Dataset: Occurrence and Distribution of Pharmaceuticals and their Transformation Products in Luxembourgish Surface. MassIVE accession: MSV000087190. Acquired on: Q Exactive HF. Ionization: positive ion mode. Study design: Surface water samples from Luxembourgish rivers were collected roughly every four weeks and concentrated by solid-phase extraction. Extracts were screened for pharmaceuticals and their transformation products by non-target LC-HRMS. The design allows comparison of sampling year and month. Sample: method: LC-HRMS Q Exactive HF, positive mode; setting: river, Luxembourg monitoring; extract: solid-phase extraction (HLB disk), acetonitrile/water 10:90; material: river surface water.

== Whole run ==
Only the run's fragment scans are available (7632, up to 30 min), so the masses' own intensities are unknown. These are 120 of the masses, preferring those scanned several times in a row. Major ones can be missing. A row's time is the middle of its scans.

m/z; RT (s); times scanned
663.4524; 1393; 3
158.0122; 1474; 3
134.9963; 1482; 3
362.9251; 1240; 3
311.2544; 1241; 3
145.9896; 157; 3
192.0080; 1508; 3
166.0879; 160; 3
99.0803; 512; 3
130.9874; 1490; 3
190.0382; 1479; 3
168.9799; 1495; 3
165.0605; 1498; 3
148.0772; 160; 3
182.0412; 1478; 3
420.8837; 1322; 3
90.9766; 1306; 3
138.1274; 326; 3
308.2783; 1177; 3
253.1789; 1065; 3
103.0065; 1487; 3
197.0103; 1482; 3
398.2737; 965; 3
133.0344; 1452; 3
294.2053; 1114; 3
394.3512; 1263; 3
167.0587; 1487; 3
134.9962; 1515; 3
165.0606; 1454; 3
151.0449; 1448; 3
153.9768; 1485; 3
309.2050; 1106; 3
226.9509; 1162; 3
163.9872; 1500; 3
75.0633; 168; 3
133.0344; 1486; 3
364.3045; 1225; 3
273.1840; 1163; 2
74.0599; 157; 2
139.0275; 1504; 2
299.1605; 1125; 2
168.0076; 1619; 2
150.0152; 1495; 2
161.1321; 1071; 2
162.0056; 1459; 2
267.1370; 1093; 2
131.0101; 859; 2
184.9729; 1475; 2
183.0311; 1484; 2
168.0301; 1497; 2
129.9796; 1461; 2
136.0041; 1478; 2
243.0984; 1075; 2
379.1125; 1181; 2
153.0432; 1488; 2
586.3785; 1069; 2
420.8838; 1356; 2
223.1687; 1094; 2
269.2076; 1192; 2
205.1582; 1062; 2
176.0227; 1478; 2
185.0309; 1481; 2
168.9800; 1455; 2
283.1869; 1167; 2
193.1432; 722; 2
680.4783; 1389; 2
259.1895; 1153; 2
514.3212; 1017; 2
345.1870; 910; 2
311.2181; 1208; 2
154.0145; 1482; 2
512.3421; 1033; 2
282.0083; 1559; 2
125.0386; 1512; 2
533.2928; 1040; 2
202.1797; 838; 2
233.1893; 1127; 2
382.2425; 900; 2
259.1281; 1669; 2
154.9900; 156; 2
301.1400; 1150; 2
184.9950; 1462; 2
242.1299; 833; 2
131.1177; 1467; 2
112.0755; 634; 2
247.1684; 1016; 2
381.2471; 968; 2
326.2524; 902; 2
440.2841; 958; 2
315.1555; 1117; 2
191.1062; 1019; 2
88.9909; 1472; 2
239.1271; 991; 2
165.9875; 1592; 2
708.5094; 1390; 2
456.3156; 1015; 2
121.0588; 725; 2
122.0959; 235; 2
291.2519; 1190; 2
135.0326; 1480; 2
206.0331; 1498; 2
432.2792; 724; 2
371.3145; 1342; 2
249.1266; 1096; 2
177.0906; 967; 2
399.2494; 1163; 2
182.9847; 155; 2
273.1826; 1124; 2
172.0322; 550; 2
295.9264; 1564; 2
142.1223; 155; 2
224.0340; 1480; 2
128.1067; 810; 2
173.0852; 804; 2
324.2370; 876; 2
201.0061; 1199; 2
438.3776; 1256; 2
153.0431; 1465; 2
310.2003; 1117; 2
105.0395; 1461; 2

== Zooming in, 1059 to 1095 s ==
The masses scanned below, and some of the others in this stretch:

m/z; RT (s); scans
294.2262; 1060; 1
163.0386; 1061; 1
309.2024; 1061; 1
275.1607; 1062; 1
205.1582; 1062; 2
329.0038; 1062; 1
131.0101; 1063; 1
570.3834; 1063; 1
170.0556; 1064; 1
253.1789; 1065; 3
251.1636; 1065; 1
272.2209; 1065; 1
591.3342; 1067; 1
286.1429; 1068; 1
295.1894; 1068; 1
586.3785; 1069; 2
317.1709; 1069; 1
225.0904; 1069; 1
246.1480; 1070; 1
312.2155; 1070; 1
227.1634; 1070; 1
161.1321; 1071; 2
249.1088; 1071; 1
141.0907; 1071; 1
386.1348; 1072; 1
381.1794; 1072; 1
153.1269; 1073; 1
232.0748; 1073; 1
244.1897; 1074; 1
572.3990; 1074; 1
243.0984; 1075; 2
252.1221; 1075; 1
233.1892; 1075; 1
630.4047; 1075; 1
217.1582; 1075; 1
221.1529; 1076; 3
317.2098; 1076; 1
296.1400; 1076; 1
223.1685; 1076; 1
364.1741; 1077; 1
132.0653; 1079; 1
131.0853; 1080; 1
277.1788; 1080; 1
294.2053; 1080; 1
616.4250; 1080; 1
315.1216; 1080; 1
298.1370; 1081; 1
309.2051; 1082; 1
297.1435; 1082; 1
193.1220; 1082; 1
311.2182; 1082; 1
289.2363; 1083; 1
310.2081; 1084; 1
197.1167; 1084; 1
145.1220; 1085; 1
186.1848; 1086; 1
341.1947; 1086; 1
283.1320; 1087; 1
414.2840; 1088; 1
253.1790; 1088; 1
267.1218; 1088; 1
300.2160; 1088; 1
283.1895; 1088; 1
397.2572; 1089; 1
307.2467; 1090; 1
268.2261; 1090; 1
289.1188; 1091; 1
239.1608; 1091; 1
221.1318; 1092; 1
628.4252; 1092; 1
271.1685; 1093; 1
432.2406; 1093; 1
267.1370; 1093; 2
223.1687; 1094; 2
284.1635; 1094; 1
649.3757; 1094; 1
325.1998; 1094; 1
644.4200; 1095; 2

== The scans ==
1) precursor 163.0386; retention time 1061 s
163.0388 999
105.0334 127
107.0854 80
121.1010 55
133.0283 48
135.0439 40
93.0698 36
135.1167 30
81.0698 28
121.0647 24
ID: Composition C9H7O3+; not identified further.

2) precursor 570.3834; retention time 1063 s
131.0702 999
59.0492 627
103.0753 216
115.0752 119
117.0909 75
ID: Best ion formula, uncertain: C27H56NO11+. (p = 0.76).
Peaks: 59.0492 = C3H7O+; 103.0753 = C5H11O2+; 115.0752 = C6H11O2+; 117.0909 = C6H13O2+; 131.0702 = C6H11O3+

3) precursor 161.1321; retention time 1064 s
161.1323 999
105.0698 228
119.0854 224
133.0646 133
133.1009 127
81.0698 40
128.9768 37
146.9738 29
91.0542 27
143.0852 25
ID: Composition C12H17+; not identified further. (p = 1.00).
Candidates for C12H18O [M+H-H2O]+, with the chance of each: 1-ethenyl-2-methyl-5-prop-1-en-2-ylcyclohex-2-en-1-ol, C=CC1(O)CC(C(=C)C)CC=C1C, p=0.06; 3-(6,6-dimethyl-2-bicyclo[3.1.1]hept-2-enyl)prop-2-en-1-ol, CC1(C)C2CC=C(C=CCO)C1C2, p=0.04; not listed, p=0.90
Peaks: 81.0698 = C6H9+ (loss of C6H8); 91.0542 = C7H7+ (loss of C5H10); 105.0698 = C8H9+ (loss of C4H8); 119.0854 = C9H11+ (loss of C3H6); 133.1009 = C10H13+ (loss of C2H4); 161.1323 = C12H17+ precursor

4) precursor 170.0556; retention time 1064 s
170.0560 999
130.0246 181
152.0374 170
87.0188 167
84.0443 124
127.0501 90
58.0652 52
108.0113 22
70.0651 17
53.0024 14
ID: C6H8N3O3+; most likely C6H7N3O3 as [M+H]+. No structure assigned. (p = 0.78).
Candidates for C6H7N3O3 [M+H]+, with the chance of each: 6-prop-2-enoxy-1H-1,3,5-triazine-2,4-dione, C=CCOc1nc(=O)[nH]c(=O)[nH]1, p=0.12; 1-prop-2-enyl-1,3,5-triazinane-2,4,6-trione, C=CCn1c(=O)[nH]c(=O)[nH]c1=O, p=0.08; not listed, p=0.80
Peaks: 53.0024 = C3HO+; 58.0652 = C3H8N+; 70.0651 = C4H8N+ (loss of C2N2O3); 84.0443 = C4H6NO+ (loss of C2H2N2O2); 87.0188 = C2H3N2O2+ (loss of C4H5NO); 127.0501 = C5H7N2O2+ (loss of HNCO); 130.0246 = C3H4N3O3+ (loss of C3H4); 170.0560 = C6H8N3O3+ precursor

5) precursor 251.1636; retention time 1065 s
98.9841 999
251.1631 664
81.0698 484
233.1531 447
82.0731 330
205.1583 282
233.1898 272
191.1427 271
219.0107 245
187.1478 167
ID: C15H23O3+; most likely C15H22O3 as [M+H]+. No structure assigned. (p = 0.93).
Peaks: 81.0698 = C6H9+; 187.1478 = C14H19+ (loss of CH2O2 + H2O); 191.1427 = C13H19O+ (loss of C2H4O2); 205.1583 = C14H21O+ (loss of CH2O2); 233.1531 = C15H21O2+ (loss of H2O); 251.1631 = C15H23O3+ precursor

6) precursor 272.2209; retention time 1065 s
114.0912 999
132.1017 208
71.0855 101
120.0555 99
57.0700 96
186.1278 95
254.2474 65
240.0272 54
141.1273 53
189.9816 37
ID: C15H30NO3+; most likely C15H29NO3 as [M+H]+. No structure assigned. (p = 0.96). Likely class: Fatty Acyls.
Candidates for C15H29NO3 [M+H]+, with the chance of each: 6-(7-methyloctanoylamino)hexanoic acid, CC(C)CCCCCC(=O)NCCCCCC(=O)O, p=0.10; not listed, p=0.90
Peaks: 57.0700 = C4H9+; 71.0855 = C5H11+; 114.0912 = C6H12NO+; 132.1017 = C6H14NO2+; 141.1273 = C9H17O+

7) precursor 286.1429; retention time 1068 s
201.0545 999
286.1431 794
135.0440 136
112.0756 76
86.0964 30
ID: [M+H]+ of Piperine (C17H19NO3); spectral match. O1COc2cc(C=CC=CC(=O)N3CCCCC3)ccc21 Regioisomers cannot be ruled out by MS2. Compound class: Alkaloids and derivatives.
Peaks: 86.0964 = C5H12N+ from *N1CCCCC1; 112.0756 = C6H10NO+ from *C(=O)N1CCCCC1; 135.0440 = C8H7O2+; 201.0545 = C12H9O3+ from *C(=O)C=CC=Cc1ccc2c(c1)OCO2; 286.1431 = C17H20NO3+ precursor

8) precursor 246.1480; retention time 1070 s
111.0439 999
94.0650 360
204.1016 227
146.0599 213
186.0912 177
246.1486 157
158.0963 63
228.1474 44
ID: C15H20NO2+; most likely C15H19NO2 as [M+H]+. No structure assigned. (p = 0.82).
Peaks: 94.0650 = C6H8N+; 111.0439 = C6H7O2+; 146.0599 = C9H8NO+; 158.0963 = C11H12N+ (loss of C4H8O2); 186.0912 = C12H12NO+ (loss of C3H8O); 204.1016 = C12H14NO2+ (loss of C3H6); 246.1486 = C15H20NO2+ precursor

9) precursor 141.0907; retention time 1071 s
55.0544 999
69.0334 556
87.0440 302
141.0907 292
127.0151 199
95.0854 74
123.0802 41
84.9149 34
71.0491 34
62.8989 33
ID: Composition C8H13O2+; not identified further. (p = 1.00).
Peaks: 55.0544 = C4H7+ (loss of C4H6O2); 69.0334 = C4H5O+ (loss of C4H8O); 87.0440 = C4H7O2+ (loss of C4H6); 95.0854 = C7H11+ (loss of CH2O2); 123.0802 = C8H11O+ (loss of H2O); 141.0907 = C8H13O2+ precursor

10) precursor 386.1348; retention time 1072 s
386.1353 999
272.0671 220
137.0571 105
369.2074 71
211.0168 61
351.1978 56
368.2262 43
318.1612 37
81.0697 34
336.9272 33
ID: C22H21NNaO4+; most likely C22H21NO4 as [M+Na]+. No structure assigned. (p = 0.90). Likely class: Benzene and substituted derivatives. Another ion of the same compound would help confirm this.
Peaks: 81.0697 = C6H9+; 137.0571 = C6H10NaO2+; 272.0671 = C16H11NNaO2+; 386.1353 = C22H21NNaO4+ precursor

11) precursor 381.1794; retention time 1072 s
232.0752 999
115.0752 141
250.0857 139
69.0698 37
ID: Elutes with scan 10, and the two masses fit one molecule, C22H21NO4, as [M+Na]+ there and [M+NH4]+ here. That would make the ion C22H25N2O4+.
Candidates for C22H21NO4 [M+NH4]+, with the chance of each: CCC(COC(=O)C(C#N)=C(c1ccccc1)c1ccccc1)CC(=O)O, p=0.35; N#CC(C(=O)OCCCCCC(=O)O)=C(c1ccccc1)c1ccccc1 (in silico), p=0.13; not listed, p=0.52
Peaks: 115.0752 = C6H11O2+; 232.0752 = C16H10NO+; 250.0857 = C16H12NO2+

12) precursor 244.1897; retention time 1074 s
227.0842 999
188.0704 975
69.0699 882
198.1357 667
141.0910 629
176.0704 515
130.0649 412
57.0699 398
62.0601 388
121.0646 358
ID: Fragments with one fitting formula: 69.0699 C5H9+, 62.0601 C2H8NO+, 57.0699 C4H9+.

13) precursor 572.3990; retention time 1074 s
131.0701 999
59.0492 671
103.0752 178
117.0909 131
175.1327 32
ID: C27H58NO11+; most likely C27H54O11 as [M+NH4]+. No structure assigned. (p = 0.99).
Candidates for C27H54O11 [M+NH4]+, with the chance of each: CC(O)COC(C)COC(C)COC(C)COC(C)COC(C)COC(C)COC(C)COC(C)C(=O)O (in silico), p=0.10; CC(O)COC(C)COC(C)COC(C)C(=O)OC(C)COC(C)COC(C)COC(C)COC(C)CO, p=0.08; CC(O)COC(C)COC(C)COC(C)COC(C)COC(C)COC(C)COC(C)COCCC(=O)O, p=0.07; not listed, p=0.75
Peaks: 59.0492 = C3H7O+; 103.0752 = C5H11O2+; 117.0909 = C6H13O2+; 131.0701 = C6H11O3+

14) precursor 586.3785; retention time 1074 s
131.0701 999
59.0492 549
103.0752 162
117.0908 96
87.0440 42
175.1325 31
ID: C27H56NO12+; most likely C27H52O12 as [M+NH4]+. No structure assigned. (p = 0.96).
Peaks: 59.0492 = C3H7O+; 87.0440 = C4H7O2+; 103.0752 = C5H11O2+; 117.0908 = C6H13O2+; 131.0701 = C6H11O3+

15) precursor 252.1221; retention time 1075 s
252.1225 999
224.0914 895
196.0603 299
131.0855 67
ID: [M+H]+ of C13H17NO4, probably CCOC(=O)c1cc(C(=O)OCC)c(C)nc1C. (p = 0.73). Likely class: Pyridines and derivatives.
Candidates for C13H17NO4 [M+H]+, with the chance of each: CCOC(=O)c1cc(C(=O)OCC)c(C)nc1C, p=0.73; diethyl 2-ethylpyridine-3,5-dicarboxylate, CCOC(=O)c1cnc(CC)c(C(=O)OCC)c1, p=0.08; not listed, p=0.19
Peaks: 131.0855 = C10H11+; 196.0603 = C9H10NO4+ (loss of C4H8); 224.0914 = C11H14NO4+ (loss of C2H4); 252.1225 = C13H18NO4+ precursor

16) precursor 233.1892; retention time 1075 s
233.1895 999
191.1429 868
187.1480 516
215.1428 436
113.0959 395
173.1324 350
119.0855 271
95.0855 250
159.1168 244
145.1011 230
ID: Composition C16H25O+; not identified further. (p = 1.00).
Peaks: 95.0855 = C7H11+; 113.0959 = C7H13O+; 119.0855 = C9H11+; 145.1011 = C11H13+ (loss of C5H12O); 159.1168 = C12H15+ (loss of C4H10O); 173.1324 = C13H17+ (loss of C3H8O); 187.1480 = C14H19+ (loss of C2H6O); 191.1429 = C13H19O+ (loss of C3H6); 233.1895 = C16H25O+ precursor

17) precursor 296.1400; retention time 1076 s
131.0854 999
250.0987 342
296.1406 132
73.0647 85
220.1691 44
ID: Pethoxamid, C16H22ClNO2, [M+H]+, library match (level 2). SMILES CCOCCN(C(=O)CCl)C(=C(C)C)c1ccccc1. Belongs to Benzene and substituted derivatives.
Peaks: 73.0647 = C4H9O+ from *CCOCC; 131.0854 = C10H11+ from *C(=C(C)C)c1ccccc1; 220.1691 = C14H22NO+ from *N(CCOCC)C(=C(C)C)c1ccccc1; 250.0987 = C14H17ClNO+ (loss of C2H6O); 296.1406 = C16H23ClNO2+ precursor

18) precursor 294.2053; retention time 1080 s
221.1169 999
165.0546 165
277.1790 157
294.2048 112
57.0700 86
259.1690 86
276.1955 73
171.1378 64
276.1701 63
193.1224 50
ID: Composition C17H28NO3+; not identified further. (p = 1.00).
Peaks: 57.0700 = C4H9+; 165.0546 = C9H9O3+; 171.1378 = C10H19O2+; 193.1224 = C12H17O2+; 221.1169 = C13H17O3+ (loss of C4H11N); 259.1690 = C17H23O2+ (loss of H2O + NH3); 276.1955 = C17H26NO2+ (loss of H2O); 277.1790 = C17H25O3+ (loss of NH3); 294.2048 = C17H28NO3+ precursor

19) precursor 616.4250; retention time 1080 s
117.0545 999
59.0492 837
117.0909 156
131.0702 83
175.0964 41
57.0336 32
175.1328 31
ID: C29H62NO12+; most likely C29H58O12 as [M+NH4]+. No structure assigned. (p = 0.82).
Candidates for C29H58O12 [M+NH4]+, with the chance of each: CC(O)COC(C)COC(C)COC(C)COC(C)COC(C)COC(C)COC(C)COC(C)COCC(=O)O (in silico), p=0.14; CC(CO)OCC(C)OCC(C)OCC(C)OCC(C)OCC(C)OCC(C)OCC(C)OCC(C)OCC(=O)O (in silico), p=0.04; not listed, p=0.82
Peaks: 59.0492 = C3H7O+; 117.0545 = C5H9O3+; 117.0909 = C6H13O2+; 131.0702 = C6H11O3+; 175.0964 = C8H15O4+

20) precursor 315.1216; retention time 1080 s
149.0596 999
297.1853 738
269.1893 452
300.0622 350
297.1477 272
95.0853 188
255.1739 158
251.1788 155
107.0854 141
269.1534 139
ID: Best ion formula, uncertain: C18H19O5+. This spectrum alone may not be enough to confirm it.

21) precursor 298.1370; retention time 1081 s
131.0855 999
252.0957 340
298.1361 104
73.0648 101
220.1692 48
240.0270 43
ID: Best ion formula, uncertain: C17H20N3S+. (p = 0.70).
Peaks: 131.0855 = C10H11+; 298.1361 = C17H20N3S+ precursor

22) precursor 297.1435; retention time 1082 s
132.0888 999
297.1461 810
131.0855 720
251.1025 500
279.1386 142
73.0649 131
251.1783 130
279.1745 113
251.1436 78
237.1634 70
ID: Best ion formula, uncertain: C14H21N2O5+. This spectrum alone may not be enough to confirm it. (p = 0.63).
Peaks: 73.0649 = C4H9O+; 131.0855 = C10H11+; 251.1025 = C12H15N2O4+ (loss of C2H6O); 297.1461 = C14H21N2O5+ precursor

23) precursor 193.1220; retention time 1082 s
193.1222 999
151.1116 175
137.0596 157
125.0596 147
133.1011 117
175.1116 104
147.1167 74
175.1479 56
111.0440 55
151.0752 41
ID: Composition C12H17O2+; not identified further. (p = 1.00).
Peaks: 111.0440 = C6H7O2+ (loss of C6H10); 125.0596 = C7H9O2+ (loss of C5H8); 133.1011 = C10H13+ (loss of C2H4O2); 137.0596 = C8H9O2+ (loss of C4H8); 147.1167 = C11H15+ (loss of CH2O2); 151.0752 = C9H11O2+ (loss of C3H6); 151.1116 = C10H15O+ (loss of C2H2O); 175.1116 = C12H15O+ (loss of H2O); 193.1222 = C12H17O2+ precursor

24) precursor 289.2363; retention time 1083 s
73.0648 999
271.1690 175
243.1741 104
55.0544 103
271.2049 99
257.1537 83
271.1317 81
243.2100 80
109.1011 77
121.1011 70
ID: Best ion formula, uncertain: C16H33O4+. Another ion of the same compound would help confirm this. (p = 0.62).
Peaks: 55.0544 = C4H7+; 73.0648 = C4H9O+; 109.1011 = C8H13+; 121.1011 = C9H13+

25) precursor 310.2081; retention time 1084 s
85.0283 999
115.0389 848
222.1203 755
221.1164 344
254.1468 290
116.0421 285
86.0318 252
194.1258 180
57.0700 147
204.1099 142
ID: Best ion formula, uncertain: C18H29O4+. The selected precursor is its M+1 isotope peak. (p = 0.76)

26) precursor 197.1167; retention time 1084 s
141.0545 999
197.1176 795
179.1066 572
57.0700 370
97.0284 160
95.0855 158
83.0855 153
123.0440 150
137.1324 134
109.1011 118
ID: Composition C11H17O3+; not identified further. (p = 1.00).
Peaks: 57.0700 = C4H9+; 83.0855 = C6H11+; 95.0855 = C7H11+; 97.0284 = C5H5O2+; 109.1011 = C8H13+ (loss of C3H4O3); 123.0440 = C7H7O2+ (loss of C4H10O); 141.0545 = C7H9O3+ (loss of C4H8); 179.1066 = C11H15O2+ (loss of H2O); 197.1176 = C11H17O3+ precursor

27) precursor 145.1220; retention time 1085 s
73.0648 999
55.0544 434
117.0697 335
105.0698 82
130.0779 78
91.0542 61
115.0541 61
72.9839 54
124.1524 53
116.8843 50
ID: Composition C8H17O2+; not identified further. (p = 1.00).
Peaks: 55.0544 = C4H7+ (loss of C4H10O2); 73.0648 = C4H9O+ (loss of C4H8O)

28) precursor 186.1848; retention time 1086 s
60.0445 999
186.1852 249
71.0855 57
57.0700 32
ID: C11H24NO+; most likely C11H23NO as [M+H]+. No structure assigned. (p = 0.99).
Peaks: 60.0445 = C2H6NO+; 71.0855 = C5H11+; 186.1852 = C11H24NO+ precursor

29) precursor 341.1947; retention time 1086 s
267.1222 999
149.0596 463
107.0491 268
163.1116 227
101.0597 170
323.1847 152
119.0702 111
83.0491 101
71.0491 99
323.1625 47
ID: Composition C18H29O6+; not identified further. (p = 1.00). Likely class: Benzene and substituted derivatives.
Peaks: 71.0491 = C4H7O+; 83.0491 = C5H7O+; 101.0597 = C5H9O2+; 107.0491 = C7H7O+; 119.0702 = C5H11O3+; 149.0596 = C9H9O2+; 163.1116 = C11H15O+; 267.1222 = C14H19O5+ (loss of C4H10O); 323.1847 = C18H27O5+ (loss of H2O)

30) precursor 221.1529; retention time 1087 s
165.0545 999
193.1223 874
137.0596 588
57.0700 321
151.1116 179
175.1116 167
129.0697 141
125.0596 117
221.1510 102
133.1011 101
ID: Composition C14H21O2+; not identified further. (p = 0.93).
Peaks: 57.0700 = C4H9+; 125.0596 = C7H9O2+ (loss of C7H12); 133.1011 = C10H13+ (loss of C4H8O2); 137.0596 = C8H9O2+ (loss of C6H12); 151.1116 = C10H15O+ (loss of C4H6O); 175.1116 = C12H15O+ (loss of C2H6O); 193.1223 = C12H17O2+ (loss of C2H4); 221.1510 = C14H21O2+ precursor

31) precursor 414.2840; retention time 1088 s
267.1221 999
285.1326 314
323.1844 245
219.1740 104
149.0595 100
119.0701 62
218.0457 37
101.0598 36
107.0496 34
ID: Composition C22H40NO6+; not identified further. Much of the strong signal is not assigned to this ion.

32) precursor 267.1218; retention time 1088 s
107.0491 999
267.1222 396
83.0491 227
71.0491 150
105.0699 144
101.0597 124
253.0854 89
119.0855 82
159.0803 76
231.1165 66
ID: Level 3: related to the [M+H-H2O]+ ion of Phomopsolid B, CC=C(C)C(=O)OC1C=CC(=O)OC1C=CC(O)C(C)O, with -C (-12.0000 Da). Ion formula C14H19O5+. The link is tentative.
Peaks: 71.0491 = C4H7O+; 83.0491 = C5H7O+; 101.0597 = C5H9O2+; 105.0699 = C8H9+; 107.0491 = C7H7O+; 267.1222 = C14H19O5+ precursor

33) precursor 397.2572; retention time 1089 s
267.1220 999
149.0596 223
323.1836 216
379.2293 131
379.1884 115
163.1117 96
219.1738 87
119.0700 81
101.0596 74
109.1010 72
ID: C22H37O6+; most likely C22H36O6 as [M+H]+. No structure assigned. (p = 0.86).
Candidates for C22H36O6 [M+H]+, with the chance of each: CC(C)(C)c1cc(CCC(=O)OCC(CO)(CO)CO)cc(C(C)(C)C)c1O, p=0.44; not listed, p=0.56
Peaks: 101.0596 = C5H9O2+; 109.1010 = C8H13+; 119.0700 = C5H11O3+; 149.0596 = C9H9O2+; 163.1117 = C11H15O+; 219.1738 = C15H23O+; 267.1220 = C14H19O5+; 323.1836 = C18H27O5+ (loss of C4H10O)

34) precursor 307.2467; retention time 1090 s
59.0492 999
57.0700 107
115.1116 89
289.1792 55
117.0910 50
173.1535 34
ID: C16H35O5+; most likely C16H34O5 as [M+H]+. No structure assigned. (p = 0.95). Likely class: Organooxygen compounds.
Peaks: 57.0700 = C4H9+; 59.0492 = C3H7O+; 115.1116 = C7H15O+; 117.0910 = C6H13O2+

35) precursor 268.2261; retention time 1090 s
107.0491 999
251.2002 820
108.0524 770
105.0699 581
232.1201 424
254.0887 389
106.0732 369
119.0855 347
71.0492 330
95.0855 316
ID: Composition C16H30NO2+; not identified further. (p = 0.96).
Candidates for C16H26O2 [M+NH4]+, with the chance of each: Sclareolide, CC1(C)CCCC2(C)C1CCC1(C)OC(=O)CC12, p=0.11; C=C1CCC2C(C)(C)CCCC2(C)C1COC=O, p=0.04; not listed, p=0.85
Peaks: 71.0492 = C4H7O+; 95.0855 = C7H11+; 105.0699 = C8H9+; 107.0491 = C7H7O+; 119.0855 = C9H11+; 251.2002 = C16H27O2+ (loss of NH3)

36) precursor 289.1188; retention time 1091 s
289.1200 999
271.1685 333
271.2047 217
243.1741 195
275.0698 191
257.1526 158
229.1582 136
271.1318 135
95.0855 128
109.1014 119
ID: Fragments with one fitting formula: 109.1014 C8H13+, 95.0855 C7H11+.

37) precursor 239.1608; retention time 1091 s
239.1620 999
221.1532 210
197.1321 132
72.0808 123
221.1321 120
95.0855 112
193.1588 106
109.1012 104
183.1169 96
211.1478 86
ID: Fragments with one fitting formula: 72.0808 C4H10N+.

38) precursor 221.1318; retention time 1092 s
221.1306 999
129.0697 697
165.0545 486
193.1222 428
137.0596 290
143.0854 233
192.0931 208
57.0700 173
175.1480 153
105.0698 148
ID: Mass differences fit C6H6 to 143.0854. Fragments with one fitting formula: 143.0854 C11H11+, 129.0697 C10H9+, 105.0698 C8H9+, 57.0700 C4H9+.

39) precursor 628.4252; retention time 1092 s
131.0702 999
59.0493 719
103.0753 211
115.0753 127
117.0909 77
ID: C30H62NO12+; most likely C30H58O12 as [M+NH4]+. No structure assigned. (p = 0.98).
Peaks: 59.0493 = C3H7O+; 103.0753 = C5H11O2+; 115.0753 = C6H11O2+; 117.0909 = C6H13O2+; 131.0702 = C6H11O3+

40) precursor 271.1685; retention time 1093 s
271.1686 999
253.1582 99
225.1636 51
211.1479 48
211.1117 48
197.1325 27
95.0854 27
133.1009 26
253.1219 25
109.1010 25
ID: Best ion formula, uncertain: C16H24NaO2+. Another ion of the same compound would help confirm this. (p = 0.83).
Peaks: 95.0854 = C7H11+; 109.1010 = C8H13+; 133.1009 = C10H13+; 197.1325 = C15H17+; 211.1479 = C16H19+; 271.1686 = C16H24NaO2+ precursor

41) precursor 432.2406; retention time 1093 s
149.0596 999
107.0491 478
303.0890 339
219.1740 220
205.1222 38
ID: Best ion formula, uncertain: C21H38NO6S+. (p = 0.66).
Candidates for C21H34O6S [M+NH4]+, with the chance of each: CC(C)(C)c1cc(CCC(=O)OCCCCS(=O)(=O)O)cc(C(C)(C)C)c1O (in silico), p=0.16; not listed, p=0.84
Peaks: 107.0491 = C7H7O+; 149.0596 = C9H9O2+; 219.1740 = C15H23O+; 303.0890 = C13H19O6S+

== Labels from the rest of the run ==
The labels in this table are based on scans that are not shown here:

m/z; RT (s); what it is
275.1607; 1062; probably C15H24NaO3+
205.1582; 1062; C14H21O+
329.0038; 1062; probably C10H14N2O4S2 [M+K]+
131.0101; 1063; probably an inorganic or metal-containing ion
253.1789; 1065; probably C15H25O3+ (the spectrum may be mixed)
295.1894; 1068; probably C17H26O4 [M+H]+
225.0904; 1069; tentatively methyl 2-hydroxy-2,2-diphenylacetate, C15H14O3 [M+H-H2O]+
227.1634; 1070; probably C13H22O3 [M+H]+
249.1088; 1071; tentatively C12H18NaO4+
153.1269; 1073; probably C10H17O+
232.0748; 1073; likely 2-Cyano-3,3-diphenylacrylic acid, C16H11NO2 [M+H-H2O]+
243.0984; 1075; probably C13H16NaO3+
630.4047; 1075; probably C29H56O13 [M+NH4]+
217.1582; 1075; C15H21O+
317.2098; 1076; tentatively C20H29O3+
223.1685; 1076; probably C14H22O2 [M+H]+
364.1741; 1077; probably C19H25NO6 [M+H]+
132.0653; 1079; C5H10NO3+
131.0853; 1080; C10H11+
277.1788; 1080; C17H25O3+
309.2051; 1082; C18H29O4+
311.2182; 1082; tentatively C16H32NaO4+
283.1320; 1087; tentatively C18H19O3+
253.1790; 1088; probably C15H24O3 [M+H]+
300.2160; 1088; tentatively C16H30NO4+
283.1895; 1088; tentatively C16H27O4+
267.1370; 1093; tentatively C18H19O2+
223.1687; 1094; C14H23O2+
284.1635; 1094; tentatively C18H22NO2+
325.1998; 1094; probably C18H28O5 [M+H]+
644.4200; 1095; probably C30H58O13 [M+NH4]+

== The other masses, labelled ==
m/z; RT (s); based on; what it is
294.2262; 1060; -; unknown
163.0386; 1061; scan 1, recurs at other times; probably C9H7O3+ (perhaps background, or a peak's tail)
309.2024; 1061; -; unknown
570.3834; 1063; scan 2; tentatively C27H56NO11+
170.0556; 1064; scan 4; probably C6H7N3O3 [M+H]+
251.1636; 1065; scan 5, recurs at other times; probably C15H22O3 [M+H]+ (perhaps background, or a peak's tail)
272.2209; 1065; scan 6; probably C15H29NO3 [M+H]+
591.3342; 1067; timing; probably [M+Na]+ of the molecule that gives 586.3785 (C27H52O12)
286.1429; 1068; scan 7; putatively Piperine, C17H19NO3 [M+H]+
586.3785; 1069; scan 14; probably C27H52O12 [M+NH4]+
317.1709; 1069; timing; probably [M+Na]+ of the molecule that gives 295.1894 (C17H26O4)
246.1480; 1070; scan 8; probably C15H19NO2 [M+H]+
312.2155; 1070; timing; probably [M+NH4]+ of the molecule that gives 295.1894 (C17H26O4)
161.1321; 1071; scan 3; C12H17+
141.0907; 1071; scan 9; C8H13O2+
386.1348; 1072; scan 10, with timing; probably [M+Na]+ of the molecule that gives 381.1794 (C22H21NO4)
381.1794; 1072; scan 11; probably C22H21NO4 [M+NH4]+
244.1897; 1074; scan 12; unknown
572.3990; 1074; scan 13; probably C27H54O11 [M+NH4]+
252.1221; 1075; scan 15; likely CCOC(=O)c1cc(C(=O)OCC)c(C)nc1C, C13H17NO4 [M+H]+
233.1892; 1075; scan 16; C16H25O+
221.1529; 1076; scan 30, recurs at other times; C14H21O2+ (perhaps background, or a peak's tail)
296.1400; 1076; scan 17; putatively Pethoxamid, C16H22ClNO2 [M+H]+
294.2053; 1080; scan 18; C17H28NO3+
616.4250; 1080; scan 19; probably C29H58O12 [M+NH4]+
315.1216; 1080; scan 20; tentatively C18H19O5+
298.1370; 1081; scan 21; tentatively C17H20N3S+
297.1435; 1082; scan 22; tentatively C14H21N2O5+
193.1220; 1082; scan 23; C12H17O2+
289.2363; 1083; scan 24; tentatively C16H33O4+
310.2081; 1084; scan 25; perhaps an isotope peak of C18H29O4+
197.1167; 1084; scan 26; C11H17O3+
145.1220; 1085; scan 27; C8H17O2+
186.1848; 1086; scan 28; probably C11H23NO [M+H]+
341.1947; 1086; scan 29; C18H29O6+
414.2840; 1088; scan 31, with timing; probably [M+NH4]+ of the molecule that gives 397.2572 (C22H36O6)
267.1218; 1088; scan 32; C14H19O5+
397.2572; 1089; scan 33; probably C22H36O6 [M+H]+
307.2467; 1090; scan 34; probably C16H34O5 [M+H]+
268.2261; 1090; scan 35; C16H30NO2+
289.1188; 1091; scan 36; unknown
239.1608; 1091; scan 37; unknown
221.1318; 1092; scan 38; unknown
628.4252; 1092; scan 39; probably C30H58O12 [M+NH4]+
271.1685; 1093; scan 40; tentatively C16H24NaO2+
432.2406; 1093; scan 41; tentatively C21H38NO6S+
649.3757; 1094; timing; probably [M+Na]+ of the molecule that gives 644.4200 (C30H58O13)

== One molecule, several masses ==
- At 1068 s, 3 masses probably come from one molecule, C17H26O4: 295.1894 [M+H]+, 317.1709 [M+Na]+ and 312.2155 [M+NH4]+.
- At 1069 s, 2 masses probably come from one molecule, C27H52O12: 586.3785 [M+NH4]+ and 591.3342 [M+Na]+.
- At 1072 s, 2 masses probably come from one molecule, C22H21NO4: 381.1794 [M+NH4]+ and 386.1348 [M+Na]+.
- At 1089 s, 2 masses probably come from one molecule, C22H36O6: 397.2572 [M+H]+ and 414.2840 [M+NH4]+.
- At 1095 s, 2 masses probably come from one molecule, C30H58O13: 644.4200 [M+NH4]+ and 649.3757 [M+Na]+.